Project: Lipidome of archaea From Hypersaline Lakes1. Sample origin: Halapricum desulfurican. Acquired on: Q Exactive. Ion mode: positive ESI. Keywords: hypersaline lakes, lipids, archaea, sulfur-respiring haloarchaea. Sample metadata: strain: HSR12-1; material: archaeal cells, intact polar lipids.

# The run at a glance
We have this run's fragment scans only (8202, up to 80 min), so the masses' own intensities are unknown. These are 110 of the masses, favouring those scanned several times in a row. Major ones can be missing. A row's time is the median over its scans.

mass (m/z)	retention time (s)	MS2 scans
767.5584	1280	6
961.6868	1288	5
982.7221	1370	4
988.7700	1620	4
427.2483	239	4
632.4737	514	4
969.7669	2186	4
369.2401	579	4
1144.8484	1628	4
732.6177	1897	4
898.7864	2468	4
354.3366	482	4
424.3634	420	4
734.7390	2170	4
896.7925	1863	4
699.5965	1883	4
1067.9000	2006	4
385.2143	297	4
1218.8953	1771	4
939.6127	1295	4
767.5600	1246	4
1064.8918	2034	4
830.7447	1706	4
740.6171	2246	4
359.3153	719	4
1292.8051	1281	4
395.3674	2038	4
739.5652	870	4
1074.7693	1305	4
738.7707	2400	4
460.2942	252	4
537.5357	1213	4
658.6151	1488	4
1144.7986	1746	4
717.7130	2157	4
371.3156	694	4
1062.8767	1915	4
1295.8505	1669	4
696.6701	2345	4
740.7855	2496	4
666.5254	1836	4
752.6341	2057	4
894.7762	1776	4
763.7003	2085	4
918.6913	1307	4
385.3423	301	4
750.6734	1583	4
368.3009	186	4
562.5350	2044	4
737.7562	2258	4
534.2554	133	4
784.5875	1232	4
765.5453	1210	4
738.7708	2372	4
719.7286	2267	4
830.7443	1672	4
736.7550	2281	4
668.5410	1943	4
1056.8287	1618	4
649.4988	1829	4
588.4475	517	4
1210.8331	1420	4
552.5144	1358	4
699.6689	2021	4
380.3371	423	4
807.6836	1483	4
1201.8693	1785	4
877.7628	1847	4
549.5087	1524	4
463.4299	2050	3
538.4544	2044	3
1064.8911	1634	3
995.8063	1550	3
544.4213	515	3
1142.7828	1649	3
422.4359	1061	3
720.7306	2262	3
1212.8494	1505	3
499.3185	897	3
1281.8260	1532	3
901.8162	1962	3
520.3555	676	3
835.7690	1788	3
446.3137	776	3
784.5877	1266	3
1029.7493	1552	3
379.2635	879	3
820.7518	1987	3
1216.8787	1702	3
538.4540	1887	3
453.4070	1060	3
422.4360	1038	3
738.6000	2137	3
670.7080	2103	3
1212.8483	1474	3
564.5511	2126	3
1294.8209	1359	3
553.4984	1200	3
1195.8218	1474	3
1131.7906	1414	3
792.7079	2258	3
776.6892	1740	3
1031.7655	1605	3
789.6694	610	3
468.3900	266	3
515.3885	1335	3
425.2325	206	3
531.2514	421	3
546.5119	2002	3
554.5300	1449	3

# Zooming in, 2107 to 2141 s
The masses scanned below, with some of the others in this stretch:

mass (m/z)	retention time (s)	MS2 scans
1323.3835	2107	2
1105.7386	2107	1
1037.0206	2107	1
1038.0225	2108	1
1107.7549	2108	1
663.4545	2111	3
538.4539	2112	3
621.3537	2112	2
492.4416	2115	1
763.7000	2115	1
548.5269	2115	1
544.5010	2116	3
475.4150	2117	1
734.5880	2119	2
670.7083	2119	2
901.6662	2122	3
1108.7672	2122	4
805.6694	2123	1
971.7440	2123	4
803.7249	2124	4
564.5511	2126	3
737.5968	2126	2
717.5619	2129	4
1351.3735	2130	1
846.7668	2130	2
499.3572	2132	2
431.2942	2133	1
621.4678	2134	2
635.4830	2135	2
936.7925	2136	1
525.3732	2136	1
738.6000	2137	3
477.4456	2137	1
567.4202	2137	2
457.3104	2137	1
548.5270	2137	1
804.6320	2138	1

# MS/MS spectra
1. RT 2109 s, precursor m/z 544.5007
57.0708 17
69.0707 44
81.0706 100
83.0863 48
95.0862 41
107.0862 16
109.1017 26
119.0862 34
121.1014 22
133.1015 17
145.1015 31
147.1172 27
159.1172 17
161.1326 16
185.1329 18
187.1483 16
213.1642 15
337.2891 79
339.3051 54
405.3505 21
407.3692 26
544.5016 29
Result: By mass alone: 159.1172 C12H15+, 147.1172 C11H15+, 145.1015 C11H13+, 133.1015 C10H13+, 121.1014 C9H13+, 119.0862 C9H11+, 109.1017 C8H13+, 107.0862 C8H11+, 95.0862 C7H11+, 83.0863 C6H11+, 81.0706 C6H9+. No formula scored well. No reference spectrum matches.

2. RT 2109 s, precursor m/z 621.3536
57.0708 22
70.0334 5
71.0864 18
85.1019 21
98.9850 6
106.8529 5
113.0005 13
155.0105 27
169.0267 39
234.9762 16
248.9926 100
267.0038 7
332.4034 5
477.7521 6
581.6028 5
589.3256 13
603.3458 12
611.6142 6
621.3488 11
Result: C27H59O11P2+; most likely C27H58O11P2 as [M+H]+. No structure assigned.
Assigned peaks:
- 621.3488 precursor
- 603.3458 C27H57O10P2+
- 267.0038 C4H13O9P2+
- 248.9926 C4H11O8P2+
- 169.0267 C4H10O5P+
- 155.0105 C3H8O5P+
- 113.0005 CH6O4P+
- 98.9850 H4O4P+
- 85.1019 C6H13+
- 71.0864 C5H11+
- 57.0708 C4H9+

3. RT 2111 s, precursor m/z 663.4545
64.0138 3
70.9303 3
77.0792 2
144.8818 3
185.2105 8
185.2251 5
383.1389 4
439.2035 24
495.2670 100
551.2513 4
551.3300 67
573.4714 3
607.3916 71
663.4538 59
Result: C42H63O4P, seen as [M+H]+. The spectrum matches Tris(2,4-di-tert-butylphenyl)phosphate, O(c1ccc(C(C)(C)C)cc1C(C)(C)C)P(=O)(Oc1ccc(C(C)(C)C)cc1C(C)(C)C)Oc1ccc(C(C)(C)C)cc1C(C)(C)C (MSI level 2).
Assigned peaks:
- 663.4538 precursor
- 551.3300 C34H48O4P+
- 495.2670 C30H40O4P+

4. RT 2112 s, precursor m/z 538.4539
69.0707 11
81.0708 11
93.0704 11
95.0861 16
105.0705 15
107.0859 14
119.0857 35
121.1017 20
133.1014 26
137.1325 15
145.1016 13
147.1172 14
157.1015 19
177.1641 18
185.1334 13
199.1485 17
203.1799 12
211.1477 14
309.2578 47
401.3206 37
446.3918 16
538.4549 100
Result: By mass alone: 157.1015 C12H13+, 147.1172 C11H15+, 145.1016 C11H13+, 133.1014 C10H13+, 121.1017 C9H13+, 119.0857 C9H11+, 107.0859 C8H11+, 105.0705 C8H9+, 95.0861 C7H11+, 93.0704 C7H9+, 81.0708 C6H9+. No formula scored well. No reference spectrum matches.

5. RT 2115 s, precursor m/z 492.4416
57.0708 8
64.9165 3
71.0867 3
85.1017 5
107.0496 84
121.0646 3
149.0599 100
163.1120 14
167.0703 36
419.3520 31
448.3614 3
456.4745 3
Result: [M+NH4]+ of C31H54O3; a weak lead is octadecyl 3-(3-tert-butyl-4-hydroxyphenyl)propanoate, CCCCCCCCCCCCCCCCCCOC(=O)CCc1ccc(O)c(C(C)(C)C)c1 or something close to it. Class: Fatty Acyls.
Structure candidates for C31H54O3 [M+NH4]+, most likely first:
- 41% octadecyl 3-(3-tert-butyl-4-hydroxyphenyl)propanoate, CCCCCCCCCCCCCCCCCCOC(=O)CCc1ccc(O)c(C(C)(C)C)c1
- 4% tetradecyl 3-(3,5-ditert-butyl-4-hydroxyphenyl)propanoate, CCCCCCCCCCCCCCOC(=O)CCc1cc(C(C)(C)C)c(O)c(C(C)(C)C)c1
- 55% something else
Assigned peaks:
- 167.0703 C9H11O3+
- 163.1120 C11H15O+
- 149.0599 C9H9O2+
- 107.0496 C7H7O+
- 85.1017 C6H13+
- 57.0708 C4H9+

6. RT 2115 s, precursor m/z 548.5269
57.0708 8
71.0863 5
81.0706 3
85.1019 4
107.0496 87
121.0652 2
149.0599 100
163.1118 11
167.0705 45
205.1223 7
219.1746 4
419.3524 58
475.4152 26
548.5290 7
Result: By mass alone: 107.0496 C7H7O+, 71.0863 C5H11+. No formula scored well. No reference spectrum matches.

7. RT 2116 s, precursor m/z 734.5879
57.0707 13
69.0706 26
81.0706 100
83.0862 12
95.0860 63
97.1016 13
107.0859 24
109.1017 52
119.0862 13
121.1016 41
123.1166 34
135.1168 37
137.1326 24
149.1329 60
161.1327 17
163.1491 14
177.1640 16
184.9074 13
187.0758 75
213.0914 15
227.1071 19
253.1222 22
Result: C51H76NO2+; most likely C51H72O2 as [M+NH4]+. No structure assigned. Class: Prenol lipids.
Structure candidates for C51H72O2 [M+NH4]+, most likely first:
- 29% MK-8, CC(C)=CCCC(C)=CCCC(C)=CCCC(C)=CCCC(C)=CCCC(C)=CCCC(C)=CCCC(C)=CCC1=C(C)C(=O)c2ccccc2C1=O
- 7% CC(C)=CCCC(C)=CCCC(C)=CCCC(C)=CCCC(C)=CCCC(C)=CCCC(C)=CCCC(C)=CCC1=CC(=O)c2c(C)cccc2C1=O
- 5% CCC(C)=CCCC(C)=CCCC(C)=CCCC(C)=CCCC(C)=CCCC(C)=CCCC(C)=CCCC(C)=CCC1=CC(=O)c2ccccc2C1=O
- 59% something else
Assigned peaks:
- 227.1071 C15H15O2+
- 213.0914 C14H13O2+
- 187.0758 C12H11O2+
- 177.1640 C13H21+
- 163.1491 C12H19+
- 161.1327 C12H17+
- 149.1329 C11H17+
- 137.1326 C10H17+
- 135.1168 C10H15+
- 123.1166 C9H15+
- 121.1016 C9H13+
- 119.0862 C9H11+
- 109.1017 C8H13+
- 107.0859 C8H11+
- 97.1016 C7H13+
- 95.0860 C7H11+
- 83.0862 C6H11+
- 81.0706 C6H9+
- 69.0706 C5H9+
- 57.0707 C4H9+

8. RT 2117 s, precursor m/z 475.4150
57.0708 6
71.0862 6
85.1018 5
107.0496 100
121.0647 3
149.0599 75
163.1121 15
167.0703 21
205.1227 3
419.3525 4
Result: The ion is C31H55O3+.
Assigned peaks:
- 167.0703 C9H11O3+
- 163.1121 C11H15O+
- 149.0599 C9H9O2+
- 107.0496 C7H7O+
- 85.1018 C6H13+
- 71.0862 C5H11+
- 57.0708 C4H9+

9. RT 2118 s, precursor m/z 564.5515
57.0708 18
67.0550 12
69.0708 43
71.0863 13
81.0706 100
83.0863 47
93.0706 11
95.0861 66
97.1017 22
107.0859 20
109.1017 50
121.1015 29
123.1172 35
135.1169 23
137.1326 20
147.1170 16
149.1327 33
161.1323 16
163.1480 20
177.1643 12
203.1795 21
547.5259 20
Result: Best ion formula, uncertain: C40H70N+.
Assigned peaks:
- 547.5259 C40H67+
- 203.1795 C15H23+
- 177.1643 C13H21+
- 163.1480 C12H19+
- 161.1323 C12H17+
- 149.1327 C11H17+
- 147.1170 C11H15+
- 137.1326 C10H17+
- 135.1169 C10H15+
- 123.1172 C9H15+
- 121.1015 C9H13+
- 109.1017 C8H13+
- 107.0859 C8H11+
- 97.1017 C7H13+
- 95.0861 C7H11+
- 93.0706 C7H9+
- 83.0863 C6H11+
- 81.0706 C6H9+
- 71.0863 C5H11+
- 69.0708 C5H9+
- 67.0550 C5H7+
- 57.0708 C4H9+

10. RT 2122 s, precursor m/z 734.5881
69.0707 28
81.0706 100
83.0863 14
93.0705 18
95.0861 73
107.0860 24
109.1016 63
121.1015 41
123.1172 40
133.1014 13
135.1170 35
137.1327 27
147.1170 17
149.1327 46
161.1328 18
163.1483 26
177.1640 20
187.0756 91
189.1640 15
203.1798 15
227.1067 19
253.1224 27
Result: C51H76NO2+; most likely C51H72O2 as [M+NH4]+. No structure assigned. Class: Prenol lipids.
Structure candidates for C51H72O2 [M+NH4]+, most likely first:
- 29% MK-8, CC(C)=CCCC(C)=CCCC(C)=CCCC(C)=CCCC(C)=CCCC(C)=CCCC(C)=CCCC(C)=CCC1=C(C)C(=O)c2ccccc2C1=O
- 7% CC(C)=CCCC(C)=CCCC(C)=CCCC(C)=CCCC(C)=CCCC(C)=CCCC(C)=CCCC(C)=CCC1=CC(=O)c2c(C)cccc2C1=O
- 5% CCC(C)=CCCC(C)=CCCC(C)=CCCC(C)=CCCC(C)=CCCC(C)=CCCC(C)=CCCC(C)=CCC1=CC(=O)c2ccccc2C1=O
- 59% something else
Assigned peaks:
- 203.1798 C15H23+
- 189.1640 C14H21+
- 187.0756 C12H11O2+
- 177.1640 C13H21+
- 163.1483 C12H19+
- 161.1328 C12H17+
- 149.1327 C11H17+
- 147.1170 C11H15+
- 137.1327 C10H17+
- 135.1170 C10H15+
- 133.1014 C10H13+
- 123.1172 C9H15+
- 121.1015 C9H13+
- 109.1016 C8H13+
- 107.0860 C8H11+
- 95.0861 C7H11+
- 93.0705 C7H9+
- 83.0863 C6H11+
- 81.0706 C6H9+
- 69.0707 C5H9+

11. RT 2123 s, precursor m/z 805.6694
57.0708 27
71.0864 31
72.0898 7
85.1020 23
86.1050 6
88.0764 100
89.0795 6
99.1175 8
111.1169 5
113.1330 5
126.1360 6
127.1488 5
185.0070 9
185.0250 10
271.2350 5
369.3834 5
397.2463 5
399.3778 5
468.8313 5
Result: By mass alone: 113.1330 C8H17+, 99.1175 C7H15+, 88.0764 C4H10NO+, 85.1020 C6H13+. No formula scored well. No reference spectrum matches.

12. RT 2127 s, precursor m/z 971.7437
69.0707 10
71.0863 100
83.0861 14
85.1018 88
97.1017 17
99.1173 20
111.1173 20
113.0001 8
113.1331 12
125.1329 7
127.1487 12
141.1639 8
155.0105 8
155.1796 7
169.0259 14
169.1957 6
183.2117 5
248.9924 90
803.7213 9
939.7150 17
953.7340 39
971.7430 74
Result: By mass alone: 169.1957 C12H25+, 127.1487 C9H19+, 125.1329 C9H17+, 113.1331 C8H17+, 111.1173 C8H15+, 99.1173 C7H15+, 97.1017 C7H13+, 85.1018 C6H13+, 83.0861 C6H11+, 71.0863 C5H11+, 69.0707 C5H9+. No formula scored well. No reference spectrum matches.

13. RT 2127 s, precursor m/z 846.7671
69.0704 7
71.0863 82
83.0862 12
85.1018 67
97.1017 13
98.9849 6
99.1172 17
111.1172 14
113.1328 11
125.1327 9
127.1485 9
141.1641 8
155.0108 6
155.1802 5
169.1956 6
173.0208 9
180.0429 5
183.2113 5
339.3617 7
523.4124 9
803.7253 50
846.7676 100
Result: By mass alone: 169.1956 C12H25+, 155.1802 C11H23+, 141.1641 C10H21+, 127.1485 C9H19+, 125.1327 C9H17+, 113.1328 C8H17+, 111.1172 C8H15+, 99.1172 C7H15+, 97.1017 C7H13+, 85.1018 C6H13+, 83.0862 C6H11+, 71.0863 C5H11+, 69.0704 C5H9+. No formula scored well. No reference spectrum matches.

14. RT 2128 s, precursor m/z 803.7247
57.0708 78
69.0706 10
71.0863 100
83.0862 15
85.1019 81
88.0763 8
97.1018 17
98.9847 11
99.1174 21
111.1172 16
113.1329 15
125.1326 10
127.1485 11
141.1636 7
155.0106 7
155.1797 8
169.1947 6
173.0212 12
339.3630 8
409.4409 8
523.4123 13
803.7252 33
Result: Best ion formula, uncertain: C48H100O6P+.
Assigned peaks:
- 803.7252 precursor
- 339.3630 C23H47O+
- 173.0212 C3H10O6P+
- 155.1797 C11H23+
- 155.0106 C3H8O5P+
- 141.1636 C10H21+
- 127.1485 C9H19+
- 125.1326 C9H17+
- 113.1329 C8H17+
- 111.1172 C8H15+
- 99.1174 C7H15+
- 98.9847 H4O4P+
- 97.1018 C7H13+
- 85.1019 C6H13+
- 83.0862 C6H11+
- 71.0863 C5H11+
- 69.0706 C5H9+
- 57.0708 C4H9+

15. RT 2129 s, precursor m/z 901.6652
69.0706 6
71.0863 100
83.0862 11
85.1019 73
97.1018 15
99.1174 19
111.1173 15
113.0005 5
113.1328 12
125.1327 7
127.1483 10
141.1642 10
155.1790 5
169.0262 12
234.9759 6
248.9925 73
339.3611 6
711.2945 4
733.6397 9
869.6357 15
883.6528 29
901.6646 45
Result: [M+H]+ of C47H98O11P2; a weak lead is PGP-Me, COP(=O)(O)OCC(O)COP(=O)(O)OCC(COCCC(C)CCCC(C)CCCC(C)CCCC(C)C)OCCC(C)CCCC(C)CCCC(C)CCCC(C)C or something close to it.
Assigned peaks:
- 901.6646 precursor
- 733.6397 C46H85O6+
- 169.0262 C4H10O5P+
- 141.1642 C10H21+
- 127.1483 C9H19+
- 125.1327 C9H17+
- 113.1328 C8H17+
- 113.0005 CH6O4P+
- 111.1173 C8H15+
- 99.1174 C7H15+
- 97.1018 C7H13+
- 85.1019 C6H13+
- 83.0862 C6H11+
- 71.0863 C5H11+
- 69.0706 C5H9+

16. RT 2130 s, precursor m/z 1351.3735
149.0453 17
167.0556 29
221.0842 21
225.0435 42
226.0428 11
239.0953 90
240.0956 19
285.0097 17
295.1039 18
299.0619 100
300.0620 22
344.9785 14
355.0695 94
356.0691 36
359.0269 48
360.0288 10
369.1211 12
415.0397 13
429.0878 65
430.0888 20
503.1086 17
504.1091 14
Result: Likely siloxane background ion.

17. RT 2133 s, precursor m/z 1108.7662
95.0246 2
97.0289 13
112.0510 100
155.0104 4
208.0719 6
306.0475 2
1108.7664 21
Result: By mass alone: 112.0510 C4H6N3O+, 97.0289 C5H5O2+. No formula scored well. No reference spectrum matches.

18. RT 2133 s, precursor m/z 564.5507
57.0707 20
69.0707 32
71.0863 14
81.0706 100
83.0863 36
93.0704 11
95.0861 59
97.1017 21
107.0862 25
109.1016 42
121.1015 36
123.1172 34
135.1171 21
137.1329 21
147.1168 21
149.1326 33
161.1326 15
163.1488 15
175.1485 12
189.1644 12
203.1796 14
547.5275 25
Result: Best ion formula, uncertain: C40H70N+.
Assigned peaks:
- 547.5275 C40H67+
- 203.1796 C15H23+
- 189.1644 C14H21+
- 175.1485 C13H19+
- 163.1488 C12H19+
- 161.1326 C12H17+
- 149.1326 C11H17+
- 147.1168 C11H15+
- 137.1329 C10H17+
- 135.1171 C10H15+
- 123.1172 C9H15+
- 121.1015 C9H13+
- 109.1016 C8H13+
- 107.0862 C8H11+
- 97.1017 C7H13+
- 95.0861 C7H11+
- 93.0704 C7H9+
- 83.0863 C6H11+
- 81.0706 C6H9+
- 71.0863 C5H11+
- 69.0707 C5H9+
- 57.0707 C4H9+

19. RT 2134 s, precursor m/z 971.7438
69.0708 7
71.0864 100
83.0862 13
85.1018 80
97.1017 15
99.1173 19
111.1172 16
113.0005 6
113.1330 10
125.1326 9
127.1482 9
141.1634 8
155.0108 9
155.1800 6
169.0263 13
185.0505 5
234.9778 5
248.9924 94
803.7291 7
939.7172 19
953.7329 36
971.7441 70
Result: By mass alone: 155.1800 C11H23+, 125.1326 C9H17+, 113.1330 C8H17+, 111.1172 C8H15+, 99.1173 C7H15+, 97.1017 C7H13+, 85.1018 C6H13+, 83.0862 C6H11+, 71.0864 C5H11+. No formula scored well. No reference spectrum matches.

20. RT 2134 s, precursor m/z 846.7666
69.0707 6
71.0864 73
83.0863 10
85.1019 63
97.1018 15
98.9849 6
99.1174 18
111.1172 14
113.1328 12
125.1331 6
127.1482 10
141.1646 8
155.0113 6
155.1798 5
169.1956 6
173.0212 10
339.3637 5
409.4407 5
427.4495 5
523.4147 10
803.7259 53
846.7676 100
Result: By mass alone: 169.1956 C12H25+, 155.1798 C11H23+, 141.1646 C10H21+, 125.1331 C9H17+, 113.1328 C8H17+, 111.1172 C8H15+, 99.1174 C7H15+, 97.1018 C7H13+, 85.1019 C6H13+, 83.0863 C6H11+. No formula scored well. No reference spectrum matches.

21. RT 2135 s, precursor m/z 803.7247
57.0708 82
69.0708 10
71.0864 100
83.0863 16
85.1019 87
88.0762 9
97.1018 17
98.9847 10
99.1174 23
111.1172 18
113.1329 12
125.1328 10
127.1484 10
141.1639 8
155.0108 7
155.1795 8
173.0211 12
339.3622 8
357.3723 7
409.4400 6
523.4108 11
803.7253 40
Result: Best ion formula, uncertain: C48H100O6P+.
Assigned peaks:
- 803.7253 precursor
- 173.0211 C3H10O6P+
- 155.1795 C11H23+
- 155.0108 C3H8O5P+
- 141.1639 C10H21+
- 127.1484 C9H19+
- 125.1328 C9H17+
- 113.1329 C8H17+
- 111.1172 C8H15+
- 99.1174 C7H15+
- 98.9847 H4O4P+
- 97.1018 C7H13+
- 85.1019 C6H13+
- 83.0863 C6H11+
- 71.0864 C5H11+
- 69.0708 C5H9+
- 57.0708 C4H9+

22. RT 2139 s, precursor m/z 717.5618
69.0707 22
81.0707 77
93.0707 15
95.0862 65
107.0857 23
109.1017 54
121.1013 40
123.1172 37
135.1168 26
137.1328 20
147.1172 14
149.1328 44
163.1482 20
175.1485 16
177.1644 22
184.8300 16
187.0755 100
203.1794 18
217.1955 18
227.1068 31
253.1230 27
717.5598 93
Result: [M+H]+ of C51H72O2; a weak lead is MK-8, CC(C)=CCCC(C)=CCCC(C)=CCCC(C)=CCCC(C)=CCCC(C)=CCCC(C)=CCCC(C)=CCC1=C(C)C(=O)c2ccccc2C1=O or something close to it. Class: Prenol lipids.
Structure candidates for C51H72O2 [M+H]+, most likely first:
- 42% MK-8, CC(C)=CCCC(C)=CCCC(C)=CCCC(C)=CCCC(C)=CCCC(C)=CCCC(C)=CCCC(C)=CCC1=C(C)C(=O)c2ccccc2C1=O
- 7% CCC(C)=CCCC(C)=CCCC(C)=CCCC(C)=CCCC(C)=CCCC(C)=CCCC(C)=CCCC(C)=CCC1=CC(=O)c2ccccc2C1=O
- 5% CC(C)=CCCC(C)=CCCC(C)=CCCC(C)=CCCC(C)=CCCC(C)=CCCC(C)=CCCC(C)=CCC1=CC(=O)c2c(C)cccc2C1=O
- 46% something else
Assigned peaks:
- 717.5598 precursor
- 253.1230 C17H17O2+
- 227.1068 C15H15O2+
- 217.1955 C16H25+
- 203.1794 C15H23+
- 187.0755 C12H11O2+
- 177.1644 C13H21+
- 175.1485 C13H19+
- 163.1482 C12H19+
- 149.1328 C11H17+
- 147.1172 C11H15+
- 137.1328 C10H17+
- 135.1168 C10H15+
- 123.1172 C9H15+
- 121.1013 C9H13+
- 109.1017 C8H13+
- 107.0857 C8H11+
- 95.0862 C7H11+
- 93.0707 C7H9+
- 81.0707 C6H9+
- 69.0707 C5H9+

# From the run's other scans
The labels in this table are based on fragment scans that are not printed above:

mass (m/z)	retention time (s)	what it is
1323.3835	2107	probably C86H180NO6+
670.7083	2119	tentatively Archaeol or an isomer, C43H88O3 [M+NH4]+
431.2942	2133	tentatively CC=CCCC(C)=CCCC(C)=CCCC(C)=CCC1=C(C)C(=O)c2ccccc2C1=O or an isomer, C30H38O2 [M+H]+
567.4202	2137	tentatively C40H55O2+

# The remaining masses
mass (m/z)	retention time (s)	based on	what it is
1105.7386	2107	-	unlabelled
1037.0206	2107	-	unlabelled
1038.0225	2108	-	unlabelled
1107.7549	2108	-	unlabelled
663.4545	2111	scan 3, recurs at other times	putatively Tris(2,4-di-tert-butylphenyl)phosphate, C42H63O4P [M+H]+, usually a lab contaminant (perhaps background, or a peak's tail)
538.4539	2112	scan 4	unlabelled
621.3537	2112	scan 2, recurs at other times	probably C27H58O11P2 [M+H]+ (perhaps background, or a peak's tail)
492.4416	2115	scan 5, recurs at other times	tentatively octadecyl 3-(3-tert-butyl-4-hydroxyphenyl)propanoate or an isomer, C31H54O3 [M+NH4]+, usually a lab contaminant (perhaps background, or a peak's tail)
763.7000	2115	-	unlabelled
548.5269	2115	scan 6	unlabelled
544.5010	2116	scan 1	unlabelled
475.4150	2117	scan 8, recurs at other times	C31H55O3+ (perhaps background, or a peak's tail)
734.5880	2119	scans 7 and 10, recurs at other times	probably C51H72O2 [M+NH4]+ (perhaps background, or a peak's tail)
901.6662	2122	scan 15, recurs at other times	tentatively PGP-Me or an isomer, C47H98O11P2 [M+H]+ (perhaps background, or a peak's tail)
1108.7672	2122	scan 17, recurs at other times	unlabelled (perhaps background, or a peak's tail)
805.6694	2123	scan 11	unlabelled
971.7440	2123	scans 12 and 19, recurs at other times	unlabelled (perhaps background, or a peak's tail)
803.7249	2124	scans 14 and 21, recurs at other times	tentatively C48H100O6P+ (perhaps background, or a peak's tail)
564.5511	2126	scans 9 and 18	tentatively C40H70N+
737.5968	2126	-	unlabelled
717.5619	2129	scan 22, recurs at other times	tentatively MK-8 or an isomer, C51H72O2 [M+H]+ (perhaps background, or a peak's tail)
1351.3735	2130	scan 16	probably a siloxane background ion
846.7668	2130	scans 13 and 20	unlabelled
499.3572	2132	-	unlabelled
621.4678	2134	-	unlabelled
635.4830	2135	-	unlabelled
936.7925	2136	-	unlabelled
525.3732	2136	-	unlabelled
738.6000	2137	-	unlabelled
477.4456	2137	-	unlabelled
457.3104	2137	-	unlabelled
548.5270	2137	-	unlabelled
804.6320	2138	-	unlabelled